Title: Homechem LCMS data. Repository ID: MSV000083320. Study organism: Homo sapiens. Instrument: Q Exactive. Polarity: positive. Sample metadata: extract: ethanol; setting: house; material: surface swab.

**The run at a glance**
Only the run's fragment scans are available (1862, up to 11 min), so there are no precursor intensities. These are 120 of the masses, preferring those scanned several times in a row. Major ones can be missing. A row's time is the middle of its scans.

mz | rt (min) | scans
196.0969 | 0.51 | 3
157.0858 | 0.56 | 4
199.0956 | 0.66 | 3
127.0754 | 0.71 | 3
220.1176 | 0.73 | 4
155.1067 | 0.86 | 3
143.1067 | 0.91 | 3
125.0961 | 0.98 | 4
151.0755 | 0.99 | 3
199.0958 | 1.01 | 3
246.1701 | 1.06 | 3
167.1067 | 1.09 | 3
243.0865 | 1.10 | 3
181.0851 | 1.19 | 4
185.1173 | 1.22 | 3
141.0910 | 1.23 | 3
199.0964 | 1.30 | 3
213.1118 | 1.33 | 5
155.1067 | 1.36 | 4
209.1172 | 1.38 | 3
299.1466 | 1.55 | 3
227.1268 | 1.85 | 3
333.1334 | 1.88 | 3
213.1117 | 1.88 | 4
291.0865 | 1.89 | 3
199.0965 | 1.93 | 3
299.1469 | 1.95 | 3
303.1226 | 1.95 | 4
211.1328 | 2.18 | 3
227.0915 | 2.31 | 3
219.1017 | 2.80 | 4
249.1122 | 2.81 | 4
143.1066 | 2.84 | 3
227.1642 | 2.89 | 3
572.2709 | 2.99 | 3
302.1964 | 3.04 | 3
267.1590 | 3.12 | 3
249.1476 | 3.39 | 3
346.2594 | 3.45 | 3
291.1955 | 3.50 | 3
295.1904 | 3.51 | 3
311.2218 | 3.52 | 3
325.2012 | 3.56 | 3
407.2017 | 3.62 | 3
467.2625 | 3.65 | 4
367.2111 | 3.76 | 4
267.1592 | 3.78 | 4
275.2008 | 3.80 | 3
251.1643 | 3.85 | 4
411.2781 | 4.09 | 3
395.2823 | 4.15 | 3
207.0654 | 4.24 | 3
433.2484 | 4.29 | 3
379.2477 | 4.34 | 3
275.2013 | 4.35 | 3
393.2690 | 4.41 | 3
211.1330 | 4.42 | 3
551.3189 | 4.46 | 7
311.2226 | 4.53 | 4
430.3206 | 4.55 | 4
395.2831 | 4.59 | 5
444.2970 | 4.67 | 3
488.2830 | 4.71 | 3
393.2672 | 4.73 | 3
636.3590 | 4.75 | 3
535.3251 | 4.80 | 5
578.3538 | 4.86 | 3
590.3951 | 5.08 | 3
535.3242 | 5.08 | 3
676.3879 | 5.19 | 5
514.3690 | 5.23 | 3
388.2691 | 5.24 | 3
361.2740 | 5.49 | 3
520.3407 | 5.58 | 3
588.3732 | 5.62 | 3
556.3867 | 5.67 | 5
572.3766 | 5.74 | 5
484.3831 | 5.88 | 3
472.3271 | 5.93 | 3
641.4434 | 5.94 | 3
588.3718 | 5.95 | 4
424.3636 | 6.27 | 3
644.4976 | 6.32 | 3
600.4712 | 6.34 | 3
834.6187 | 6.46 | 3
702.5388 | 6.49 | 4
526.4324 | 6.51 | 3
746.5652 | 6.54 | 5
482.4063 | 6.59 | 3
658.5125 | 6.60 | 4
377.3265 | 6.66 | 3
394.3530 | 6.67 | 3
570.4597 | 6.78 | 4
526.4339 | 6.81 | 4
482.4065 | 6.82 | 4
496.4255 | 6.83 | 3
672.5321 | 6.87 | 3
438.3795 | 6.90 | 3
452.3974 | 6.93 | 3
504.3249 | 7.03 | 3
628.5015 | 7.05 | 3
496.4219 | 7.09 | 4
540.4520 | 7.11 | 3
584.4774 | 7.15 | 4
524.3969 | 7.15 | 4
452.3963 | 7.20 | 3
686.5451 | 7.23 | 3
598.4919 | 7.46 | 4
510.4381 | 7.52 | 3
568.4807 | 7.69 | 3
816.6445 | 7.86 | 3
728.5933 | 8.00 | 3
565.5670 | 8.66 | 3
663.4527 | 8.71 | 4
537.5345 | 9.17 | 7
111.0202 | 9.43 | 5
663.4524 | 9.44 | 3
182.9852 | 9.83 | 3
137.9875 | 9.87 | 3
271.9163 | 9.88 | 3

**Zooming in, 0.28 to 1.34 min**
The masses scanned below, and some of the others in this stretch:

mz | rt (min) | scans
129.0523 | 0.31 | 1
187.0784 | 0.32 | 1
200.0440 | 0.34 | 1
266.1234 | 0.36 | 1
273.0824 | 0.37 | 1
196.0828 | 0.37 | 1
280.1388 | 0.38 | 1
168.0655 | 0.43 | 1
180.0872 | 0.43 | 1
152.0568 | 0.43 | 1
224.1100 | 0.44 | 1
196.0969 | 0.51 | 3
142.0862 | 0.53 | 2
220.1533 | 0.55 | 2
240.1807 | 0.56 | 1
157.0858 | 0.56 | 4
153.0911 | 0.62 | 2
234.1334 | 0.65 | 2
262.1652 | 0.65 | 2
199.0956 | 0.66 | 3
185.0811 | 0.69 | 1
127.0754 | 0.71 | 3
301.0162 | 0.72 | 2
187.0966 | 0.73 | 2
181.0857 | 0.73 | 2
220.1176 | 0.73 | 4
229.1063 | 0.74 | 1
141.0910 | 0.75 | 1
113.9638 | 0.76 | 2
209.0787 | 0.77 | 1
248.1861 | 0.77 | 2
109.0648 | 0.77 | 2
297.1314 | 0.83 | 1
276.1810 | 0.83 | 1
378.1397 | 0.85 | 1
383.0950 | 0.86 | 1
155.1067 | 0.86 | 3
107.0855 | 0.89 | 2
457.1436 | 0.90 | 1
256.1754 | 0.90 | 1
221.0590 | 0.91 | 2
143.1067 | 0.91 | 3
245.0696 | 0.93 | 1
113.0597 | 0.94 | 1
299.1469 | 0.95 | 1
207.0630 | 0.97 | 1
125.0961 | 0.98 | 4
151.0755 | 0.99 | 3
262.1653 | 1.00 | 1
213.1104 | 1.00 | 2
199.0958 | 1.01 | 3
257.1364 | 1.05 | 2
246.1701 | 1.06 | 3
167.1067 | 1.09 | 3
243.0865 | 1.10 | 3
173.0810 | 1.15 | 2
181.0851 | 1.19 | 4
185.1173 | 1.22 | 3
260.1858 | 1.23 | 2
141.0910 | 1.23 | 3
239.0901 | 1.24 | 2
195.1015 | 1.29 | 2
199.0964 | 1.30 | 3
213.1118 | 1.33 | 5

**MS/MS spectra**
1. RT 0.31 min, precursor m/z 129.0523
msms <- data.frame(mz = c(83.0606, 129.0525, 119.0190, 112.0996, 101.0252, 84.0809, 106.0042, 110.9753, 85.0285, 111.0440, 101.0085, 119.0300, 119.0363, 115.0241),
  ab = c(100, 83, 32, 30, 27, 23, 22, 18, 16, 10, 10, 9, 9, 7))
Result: By mass alone: 85.0285 C4H5O2+, 83.0606 C4H7N2+.

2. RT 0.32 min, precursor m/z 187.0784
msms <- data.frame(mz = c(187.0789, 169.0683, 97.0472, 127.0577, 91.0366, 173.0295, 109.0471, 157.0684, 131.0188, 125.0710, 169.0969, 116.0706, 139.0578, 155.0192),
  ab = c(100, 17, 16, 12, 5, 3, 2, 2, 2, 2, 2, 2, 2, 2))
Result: Neutral losses: H2O to 169.0683, CH2O to 157.0684, C2H4O2 to 127.0577. By mass alone: 125.0710 C6H9N2O+.

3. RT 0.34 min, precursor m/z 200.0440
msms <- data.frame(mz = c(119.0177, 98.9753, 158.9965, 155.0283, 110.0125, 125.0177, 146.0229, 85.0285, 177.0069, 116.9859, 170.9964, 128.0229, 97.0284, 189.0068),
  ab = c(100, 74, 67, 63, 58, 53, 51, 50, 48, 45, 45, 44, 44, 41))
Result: By mass alone: 97.0284 C5H5O2+.

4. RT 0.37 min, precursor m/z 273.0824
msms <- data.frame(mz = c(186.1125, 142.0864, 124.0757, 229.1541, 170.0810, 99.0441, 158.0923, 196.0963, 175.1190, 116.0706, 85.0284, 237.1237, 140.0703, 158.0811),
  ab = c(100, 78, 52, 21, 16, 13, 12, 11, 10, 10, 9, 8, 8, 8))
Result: By mass alone: 158.0923 C6H12N3O2+, 140.0703 C7H10NO2+, 116.0706 C5H10NO2+.

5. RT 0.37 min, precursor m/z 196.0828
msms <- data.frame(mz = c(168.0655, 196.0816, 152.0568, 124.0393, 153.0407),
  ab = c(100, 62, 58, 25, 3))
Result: Ion formula C7H10N5O2+; adduct and structure open. A better scan would help confirm this.

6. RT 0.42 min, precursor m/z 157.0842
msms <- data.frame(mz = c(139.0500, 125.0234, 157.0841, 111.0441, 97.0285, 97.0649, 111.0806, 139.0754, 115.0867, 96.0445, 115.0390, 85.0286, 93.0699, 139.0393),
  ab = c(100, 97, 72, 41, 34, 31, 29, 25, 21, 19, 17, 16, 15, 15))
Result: By mass alone: 115.0867 C5H11N2O+, 115.0390 C5H7O3+, 111.0806 C7H11O+, 111.0441 C6H7O2+, 97.0649 C6H9O+, 97.0285 C5H5O2+, 96.0445 C5H6NO+, 93.0699 C7H9+, 85.0286 C4H5O2+.

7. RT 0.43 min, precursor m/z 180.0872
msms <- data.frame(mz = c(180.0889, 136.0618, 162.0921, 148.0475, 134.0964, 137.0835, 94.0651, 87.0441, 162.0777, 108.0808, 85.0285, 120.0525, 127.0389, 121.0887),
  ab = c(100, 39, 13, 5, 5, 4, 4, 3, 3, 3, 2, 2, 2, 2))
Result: Ion formula probably C7H10N5O+.
Candidates for C7H9N5O [M+H]+, with the chance of each: 2-(6-aminopurin-9-yl)ethanol, Nc1ncnc2c1ncn2CCO: 0.29; 2-(6-imino-7H-purin-1-yl)ethanol, N=c1c2[nH]cnc2ncn1CCO: 0.11; something else: 0.60
Fragment ions: m/z 180.0889 C7H10N5O+ (precursor); m/z 162.0777 C7H8N5+ loss of H2O; m/z 136.0618 C5H6N5+ loss of C2H4O

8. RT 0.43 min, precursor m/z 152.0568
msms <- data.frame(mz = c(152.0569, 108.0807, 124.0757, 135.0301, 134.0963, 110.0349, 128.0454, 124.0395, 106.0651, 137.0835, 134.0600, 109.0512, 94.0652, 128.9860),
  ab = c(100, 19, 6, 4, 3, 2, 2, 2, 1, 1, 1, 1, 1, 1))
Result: Ion formula C5H6N5O+; adduct and structure open.

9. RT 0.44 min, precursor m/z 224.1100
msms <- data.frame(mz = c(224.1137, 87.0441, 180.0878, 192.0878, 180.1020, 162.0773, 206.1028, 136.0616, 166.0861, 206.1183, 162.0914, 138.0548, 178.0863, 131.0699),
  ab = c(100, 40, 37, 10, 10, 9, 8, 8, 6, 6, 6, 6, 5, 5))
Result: Not annotated.

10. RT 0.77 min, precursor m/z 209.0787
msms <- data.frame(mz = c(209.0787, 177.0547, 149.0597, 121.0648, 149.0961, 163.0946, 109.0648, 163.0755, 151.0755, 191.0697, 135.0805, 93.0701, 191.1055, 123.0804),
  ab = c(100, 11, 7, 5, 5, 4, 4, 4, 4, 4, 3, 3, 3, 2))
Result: Likely formula C9H14O4 ([M+Na]+, ion C9H14NaO4+). This ion alone may not settle the call.
Fragment ions: m/z 209.0787 C9H14NaO4+ (precursor); m/z 151.0755 C9H11O2+; m/z 149.0597 C9H9O2+; m/z 121.0648 C8H9O+; m/z 109.0648 C7H9O+; m/z 93.0701 C7H9+

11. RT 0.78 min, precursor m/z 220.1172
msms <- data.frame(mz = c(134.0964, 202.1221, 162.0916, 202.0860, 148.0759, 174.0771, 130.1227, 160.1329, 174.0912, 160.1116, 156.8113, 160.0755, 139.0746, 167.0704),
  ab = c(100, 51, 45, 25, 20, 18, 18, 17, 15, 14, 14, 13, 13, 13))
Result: Ion formula probably C9H18NO5+. A better scan would help confirm this.

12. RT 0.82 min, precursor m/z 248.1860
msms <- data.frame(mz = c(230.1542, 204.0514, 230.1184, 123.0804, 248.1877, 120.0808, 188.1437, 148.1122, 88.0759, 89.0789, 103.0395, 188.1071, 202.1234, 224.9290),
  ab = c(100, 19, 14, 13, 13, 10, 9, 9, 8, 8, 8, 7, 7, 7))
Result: Ion formula C12H26NO4+; adduct and structure open. A better scan would help confirm this.

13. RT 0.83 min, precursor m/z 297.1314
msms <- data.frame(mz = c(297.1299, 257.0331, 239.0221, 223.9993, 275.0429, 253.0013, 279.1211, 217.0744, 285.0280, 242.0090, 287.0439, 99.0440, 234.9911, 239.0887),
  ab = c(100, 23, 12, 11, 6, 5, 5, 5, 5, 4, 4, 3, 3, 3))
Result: Ion formula probably C13H22NaO6+. This ion alone may not settle the call.

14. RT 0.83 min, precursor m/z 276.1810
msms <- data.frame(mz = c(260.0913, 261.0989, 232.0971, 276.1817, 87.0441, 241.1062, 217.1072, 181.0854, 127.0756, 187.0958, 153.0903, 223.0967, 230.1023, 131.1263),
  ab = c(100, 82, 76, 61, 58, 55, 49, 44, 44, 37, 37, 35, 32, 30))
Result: Ion formula C13H26NO5+; adduct and structure open. A better scan would help confirm this.

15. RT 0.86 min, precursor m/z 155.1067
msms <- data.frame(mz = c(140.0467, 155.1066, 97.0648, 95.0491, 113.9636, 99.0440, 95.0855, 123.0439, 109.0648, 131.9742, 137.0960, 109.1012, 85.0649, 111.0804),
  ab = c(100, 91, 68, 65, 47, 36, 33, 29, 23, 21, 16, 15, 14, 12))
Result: Likely formula C9H14O2 ([M+H]+, ion C9H15O2+).
Fragment ions: m/z 155.1066 C9H15O2+ (precursor); m/z 137.0960 C9H13O+ loss of H2O; m/z 111.0804 C7H11O+ loss of C2H4O; m/z 109.1012 C8H13+ loss of CH2O2; m/z 109.0648 C7H9O+ loss of C2H6O; m/z 99.0440 C5H7O2+ loss of C4H8; m/z 97.0648 C6H9O+ loss of C3H6O; m/z 95.0855 C7H11+ loss of C2H4O2; m/z 95.0491 C6H7O+ loss of C3H8O; m/z 85.0649 C5H9O+ loss of C4H6O

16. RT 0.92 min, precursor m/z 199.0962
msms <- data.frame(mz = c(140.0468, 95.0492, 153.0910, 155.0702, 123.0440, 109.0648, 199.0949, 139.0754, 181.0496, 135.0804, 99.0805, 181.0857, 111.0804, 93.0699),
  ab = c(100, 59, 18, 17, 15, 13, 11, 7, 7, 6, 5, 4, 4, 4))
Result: Likely formula C10H14O4 ([M+H]+, ion C10H15O4+). A better scan would help confirm this.
Fragment ions: m/z 199.0949 C10H15O4+ (precursor); m/z 181.0857 C10H13O3+ loss of H2O; m/z 155.0702 C8H11O3+ loss of C2H4O; m/z 153.0910 C9H13O2+ loss of CH2O2; m/z 140.0468 C7H8O3+•; m/z 139.0754 C8H11O2+ loss of C2H4O2; m/z 123.0440 C7H7O2+ loss of C3H8O2; m/z 111.0804 C7H11O+ loss of C3H4O3; m/z 109.0648 C7H9O+ loss of C3H6O3; m/z 99.0805 C6H11O+; m/z 95.0492 C6H7O+

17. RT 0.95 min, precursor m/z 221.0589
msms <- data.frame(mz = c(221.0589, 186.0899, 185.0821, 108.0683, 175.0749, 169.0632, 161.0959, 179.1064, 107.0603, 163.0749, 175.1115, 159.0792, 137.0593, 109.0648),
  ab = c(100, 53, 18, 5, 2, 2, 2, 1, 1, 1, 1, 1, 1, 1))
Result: Likely formula C10H9ClN4 ([M+H]+, ion C10H10ClN4+). A better scan would help confirm this.
Candidates for C10H9ClN4 [M+H]+, with the chance of each: 4-N-(6-chloropyridazin-3-yl)benzene-1,4-diamine, Nc1ccc(Nc2ccc(Cl)nn2)cc1: 0.26; 4-N-(5-chloropyrimidin-2-yl)benzene-1,4-diamine, Nc1ccc(Nc2ncc(Cl)cn2)cc1: 0.04; Nc1ccc(Nc2nccc(Cl)n2)cc1 (in silico): 0.03; something else: 0.67
Fragment ions: m/z 221.0589 C10H10ClN4+ (precursor); m/z 186.0899 C10H10N4+•; m/z 185.0821 C10H9N4+ loss of HCl

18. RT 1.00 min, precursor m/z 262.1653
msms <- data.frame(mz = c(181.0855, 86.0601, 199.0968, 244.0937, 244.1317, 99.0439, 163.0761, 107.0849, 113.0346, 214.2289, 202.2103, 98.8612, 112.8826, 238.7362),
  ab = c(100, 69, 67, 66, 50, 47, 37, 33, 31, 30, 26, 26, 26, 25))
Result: Ion formula probably C12H24NO5+.
Candidates for C12H20O5 [M+NH4]+, with the chance of each: CCOC1OC(C(=O)O)=CC(C)C1CCCO: 0.24; something else: 0.76
Fragment ions: m/z 199.0968 C10H15O4+; m/z 181.0855 C10H13O3+; m/z 163.0761 C10H11O2+; m/z 107.0849 C8H11+; m/z 99.0439 C5H7O2+; m/z 86.0601 C4H8NO+

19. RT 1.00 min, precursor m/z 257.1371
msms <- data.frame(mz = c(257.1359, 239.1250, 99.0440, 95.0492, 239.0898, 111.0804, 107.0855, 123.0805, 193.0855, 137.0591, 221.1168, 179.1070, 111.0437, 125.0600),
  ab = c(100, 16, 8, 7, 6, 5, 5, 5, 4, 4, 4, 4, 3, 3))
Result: Neutral losses: 2 H2O to 221.1168. By mass alone: 125.0600 C7H9O2+, 111.0804 C7H11O+, 111.0437 C6H7O2+, 107.0855 C8H11+, 99.0440 C5H7O2+, 95.0492 C6H7O+.

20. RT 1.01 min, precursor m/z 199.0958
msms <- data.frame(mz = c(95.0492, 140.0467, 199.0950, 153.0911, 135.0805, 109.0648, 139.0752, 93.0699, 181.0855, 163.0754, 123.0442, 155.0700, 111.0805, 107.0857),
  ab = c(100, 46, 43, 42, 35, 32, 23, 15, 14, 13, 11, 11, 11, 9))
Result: Ion formula probably C10H15O4+. A better scan would help confirm this.
Fragment ions: m/z 199.0950 C10H15O4+ (precursor); m/z 181.0855 C10H13O3+ loss of H2O; m/z 163.0754 C10H11O2+ loss of 2 H2O; m/z 155.0700 C8H11O3+ loss of C2H4O; m/z 153.0911 C9H13O2+ loss of CH2O2; m/z 140.0467 C7H8O3+•; m/z 139.0752 C8H11O2+ loss of C2H4O2; m/z 123.0442 C7H7O2+ loss of C3H8O2; m/z 111.0805 C7H11O+ loss of C3H4O3; m/z 109.0648 C7H9O+ loss of C3H6O3; m/z 107.0857 C8H11+ loss of C2H4O4; m/z 95.0492 C6H7O+; m/z 93.0699 C7H9+

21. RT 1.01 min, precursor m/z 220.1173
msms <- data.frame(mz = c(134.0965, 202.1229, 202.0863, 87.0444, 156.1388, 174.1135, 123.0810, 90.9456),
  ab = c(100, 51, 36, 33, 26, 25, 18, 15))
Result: Ion formula probably C9H18NO5+. A better scan would help confirm this.

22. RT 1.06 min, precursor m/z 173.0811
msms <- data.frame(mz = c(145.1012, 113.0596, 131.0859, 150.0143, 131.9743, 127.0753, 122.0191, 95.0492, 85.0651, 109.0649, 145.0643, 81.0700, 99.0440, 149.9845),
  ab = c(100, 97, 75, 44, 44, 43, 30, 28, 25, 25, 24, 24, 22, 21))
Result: Likely formula C8H12O4 ([M+H]+, ion C8H13O4+).

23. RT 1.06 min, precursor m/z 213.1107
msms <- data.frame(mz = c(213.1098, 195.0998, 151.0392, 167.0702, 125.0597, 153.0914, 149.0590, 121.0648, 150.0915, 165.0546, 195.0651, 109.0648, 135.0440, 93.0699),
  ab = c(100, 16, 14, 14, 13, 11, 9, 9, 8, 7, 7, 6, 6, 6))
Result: Ion formula probably C9H18NaO4+. A better scan would help confirm this.
Fragment ions: m/z 213.1098 C9H18NaO4+ (precursor); m/z 195.0998 C9H16NaO3+ loss of H2O; m/z 153.0914 C9H13O2+; m/z 125.0597 C7H9O2+; m/z 121.0648 C8H9O+; m/z 109.0648 C7H9O+; m/z 93.0699 C7H9+

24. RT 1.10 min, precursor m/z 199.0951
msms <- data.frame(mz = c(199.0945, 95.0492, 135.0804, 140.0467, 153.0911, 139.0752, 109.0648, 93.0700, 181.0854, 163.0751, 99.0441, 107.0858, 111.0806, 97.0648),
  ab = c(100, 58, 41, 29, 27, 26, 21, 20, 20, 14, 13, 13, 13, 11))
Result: Neutral losses: H2O to 181.0854, 2 H2O to 163.0751. By mass alone: 153.0911 C9H13O2+, 111.0806 C7H11O+, 109.0648 C7H9O+, 107.0858 C8H11+, 99.0441 C5H7O2+, 97.0648 C6H9O+, 95.0492 C6H7O+, 93.0700 C7H9+.

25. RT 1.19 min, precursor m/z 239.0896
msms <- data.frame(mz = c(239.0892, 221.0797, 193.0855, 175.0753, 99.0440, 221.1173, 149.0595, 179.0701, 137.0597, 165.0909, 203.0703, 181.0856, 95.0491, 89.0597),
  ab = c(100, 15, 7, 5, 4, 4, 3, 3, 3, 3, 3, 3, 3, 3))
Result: Likely formula C10H16O5 ([M+Na]+, ion C10H16NaO5+). A better scan would help confirm this.
Fragment ions: m/z 239.0892 C10H16NaO5+ (precursor); m/z 181.0856 C10H13O3+; m/z 179.0701 C10H11O3+; m/z 165.0909 C10H13O2+; m/z 149.0595 C9H9O2+; m/z 137.0597 C8H9O2+; m/z 99.0440 C5H7O2+; m/z 95.0491 C6H7O+; m/z 89.0597 C4H9O2+

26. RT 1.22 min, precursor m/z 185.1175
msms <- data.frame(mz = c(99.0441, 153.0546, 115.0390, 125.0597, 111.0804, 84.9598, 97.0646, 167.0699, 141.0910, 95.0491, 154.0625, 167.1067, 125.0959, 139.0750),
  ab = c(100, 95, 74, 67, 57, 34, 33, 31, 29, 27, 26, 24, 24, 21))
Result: Likely formula C10H16O3 ([M+H]+, ion C10H17O3+).
Fragment ions: m/z 167.1067 C10H15O2+ loss of H2O; m/z 141.0910 C8H13O2+ loss of C2H4O; m/z 139.0750 C8H11O2+ loss of C2H6O; m/z 125.0597 C7H9O2+ loss of C3H8O; m/z 115.0390 C5H7O3+ loss of C5H10; m/z 111.0804 C7H11O+ loss of C3H6O2; m/z 99.0441 C5H7O2+ loss of C5H10O; m/z 97.0646 C6H9O+ loss of C4H8O2; m/z 95.0491 C6H7O+ loss of C4H10O2

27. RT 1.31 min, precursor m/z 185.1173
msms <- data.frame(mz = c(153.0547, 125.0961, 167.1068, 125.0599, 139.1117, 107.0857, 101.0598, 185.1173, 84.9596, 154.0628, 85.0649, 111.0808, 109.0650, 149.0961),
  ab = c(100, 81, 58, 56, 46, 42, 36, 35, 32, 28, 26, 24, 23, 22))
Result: Likely formula C10H16O3 ([M+H]+, ion C10H17O3+).
Fragment ions: m/z 185.1173 C10H17O3+ (precursor); m/z 167.1068 C10H15O2+ loss of H2O; m/z 149.0961 C10H13O+ loss of 2 H2O; m/z 139.1117 C9H15O+ loss of CH2O2; m/z 125.0599 C7H9O2+ loss of C3H8O; m/z 111.0808 C7H11O+ loss of C3H6O2; m/z 109.0650 C7H9O+ loss of C3H8O2; m/z 107.0857 C8H11+ loss of C2H6O3; m/z 101.0598 C5H9O2+ loss of C5H8O; m/z 85.0649 C5H9O+

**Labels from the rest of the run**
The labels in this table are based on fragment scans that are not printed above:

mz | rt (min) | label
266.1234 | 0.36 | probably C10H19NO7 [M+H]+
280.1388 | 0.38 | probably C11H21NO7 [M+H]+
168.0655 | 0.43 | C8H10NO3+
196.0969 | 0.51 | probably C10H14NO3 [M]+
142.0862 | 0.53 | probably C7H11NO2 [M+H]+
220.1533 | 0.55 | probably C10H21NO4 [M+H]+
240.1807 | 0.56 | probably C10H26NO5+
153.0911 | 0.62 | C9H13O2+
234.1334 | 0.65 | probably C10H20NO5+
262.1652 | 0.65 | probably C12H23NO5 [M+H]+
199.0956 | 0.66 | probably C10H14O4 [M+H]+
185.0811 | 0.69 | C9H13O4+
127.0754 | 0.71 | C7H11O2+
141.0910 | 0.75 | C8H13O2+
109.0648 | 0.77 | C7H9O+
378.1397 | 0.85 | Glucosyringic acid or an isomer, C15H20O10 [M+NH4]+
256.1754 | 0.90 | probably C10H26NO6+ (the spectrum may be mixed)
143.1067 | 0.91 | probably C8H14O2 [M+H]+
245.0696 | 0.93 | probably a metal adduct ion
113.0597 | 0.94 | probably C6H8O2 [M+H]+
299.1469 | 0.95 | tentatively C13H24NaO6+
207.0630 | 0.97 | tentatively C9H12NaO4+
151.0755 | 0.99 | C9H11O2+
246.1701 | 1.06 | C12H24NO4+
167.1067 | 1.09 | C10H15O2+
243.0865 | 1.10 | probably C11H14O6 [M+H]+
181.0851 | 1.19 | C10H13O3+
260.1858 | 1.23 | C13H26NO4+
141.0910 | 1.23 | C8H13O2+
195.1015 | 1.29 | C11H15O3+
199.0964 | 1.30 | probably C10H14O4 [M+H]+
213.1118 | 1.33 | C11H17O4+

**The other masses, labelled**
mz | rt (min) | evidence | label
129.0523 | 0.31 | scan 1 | unlabelled
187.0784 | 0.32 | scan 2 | unlabelled
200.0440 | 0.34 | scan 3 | unlabelled
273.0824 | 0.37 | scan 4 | unlabelled
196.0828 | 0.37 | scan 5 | probably C7H10N5O2+
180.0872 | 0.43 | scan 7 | tentatively C7H10N5O+
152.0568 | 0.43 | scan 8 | probably C5H6N5O+
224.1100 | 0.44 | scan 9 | unlabelled
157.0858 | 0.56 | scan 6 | unlabelled
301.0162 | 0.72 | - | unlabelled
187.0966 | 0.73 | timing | probably [M+H]+ of the molecule that gives 209.0787 (C9H14O4)
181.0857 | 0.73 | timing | probably [M+H-H2O]+ of the molecule that gives 199.0956 (C10H14O4)
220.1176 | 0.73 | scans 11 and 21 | tentatively C9H18NO5+
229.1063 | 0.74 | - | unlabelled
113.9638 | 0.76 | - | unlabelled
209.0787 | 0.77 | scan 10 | probably C9H14O4 [M+Na]+
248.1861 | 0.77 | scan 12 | probably C12H26NO4+
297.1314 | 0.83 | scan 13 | tentatively C13H22NaO6+
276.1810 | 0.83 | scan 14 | probably C13H26NO5+
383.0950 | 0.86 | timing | probably [M+Na]+ of the molecule that gives 378.1397 (Glucosyringic acid or an isomer)
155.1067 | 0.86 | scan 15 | probably C9H14O2 [M+H]+
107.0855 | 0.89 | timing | probably [M+H-2H2O]+ of the molecule that gives 143.1067 (C8H14O2)
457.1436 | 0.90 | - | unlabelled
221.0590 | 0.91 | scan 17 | probably C10H9ClN4 [M+H]+
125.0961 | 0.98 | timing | probably [M+H-H2O]+ of the molecule that gives 143.1067 (C8H14O2)
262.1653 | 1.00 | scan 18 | tentatively C12H24NO5+
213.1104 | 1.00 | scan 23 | tentatively C9H18NaO4+
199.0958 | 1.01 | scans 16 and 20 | probably C10H14O4 [M+H]+
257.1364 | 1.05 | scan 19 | unlabelled
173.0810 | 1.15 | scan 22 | probably C8H12O4 [M+H]+
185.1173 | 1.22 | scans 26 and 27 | probably C10H16O3 [M+H]+
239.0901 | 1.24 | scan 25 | probably C10H16O5 [M+Na]+

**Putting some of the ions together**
- At 0.66 min, 2 masses probably come from one molecule, C10H14O4: 199.0956 [M+H]+ and 181.0857 [M+H-H2O]+.
- At 0.77 min, 2 masses probably come from one molecule, C9H14O4: 209.0787 [M+Na]+ and 187.0966 [M+H]+.
- At 0.85 min, 2 masses probably come from one molecule, Glucosyringic acid or an isomer (C15H20O10): 378.1397 [M+NH4]+ and 383.0950 [M+Na]+.
- At 0.91 min, 3 masses probably come from one molecule, C8H14O2: 143.1067 [M+H]+, 125.0961 [M+H-H2O]+ and 107.0855 [M+H-2H2O]+.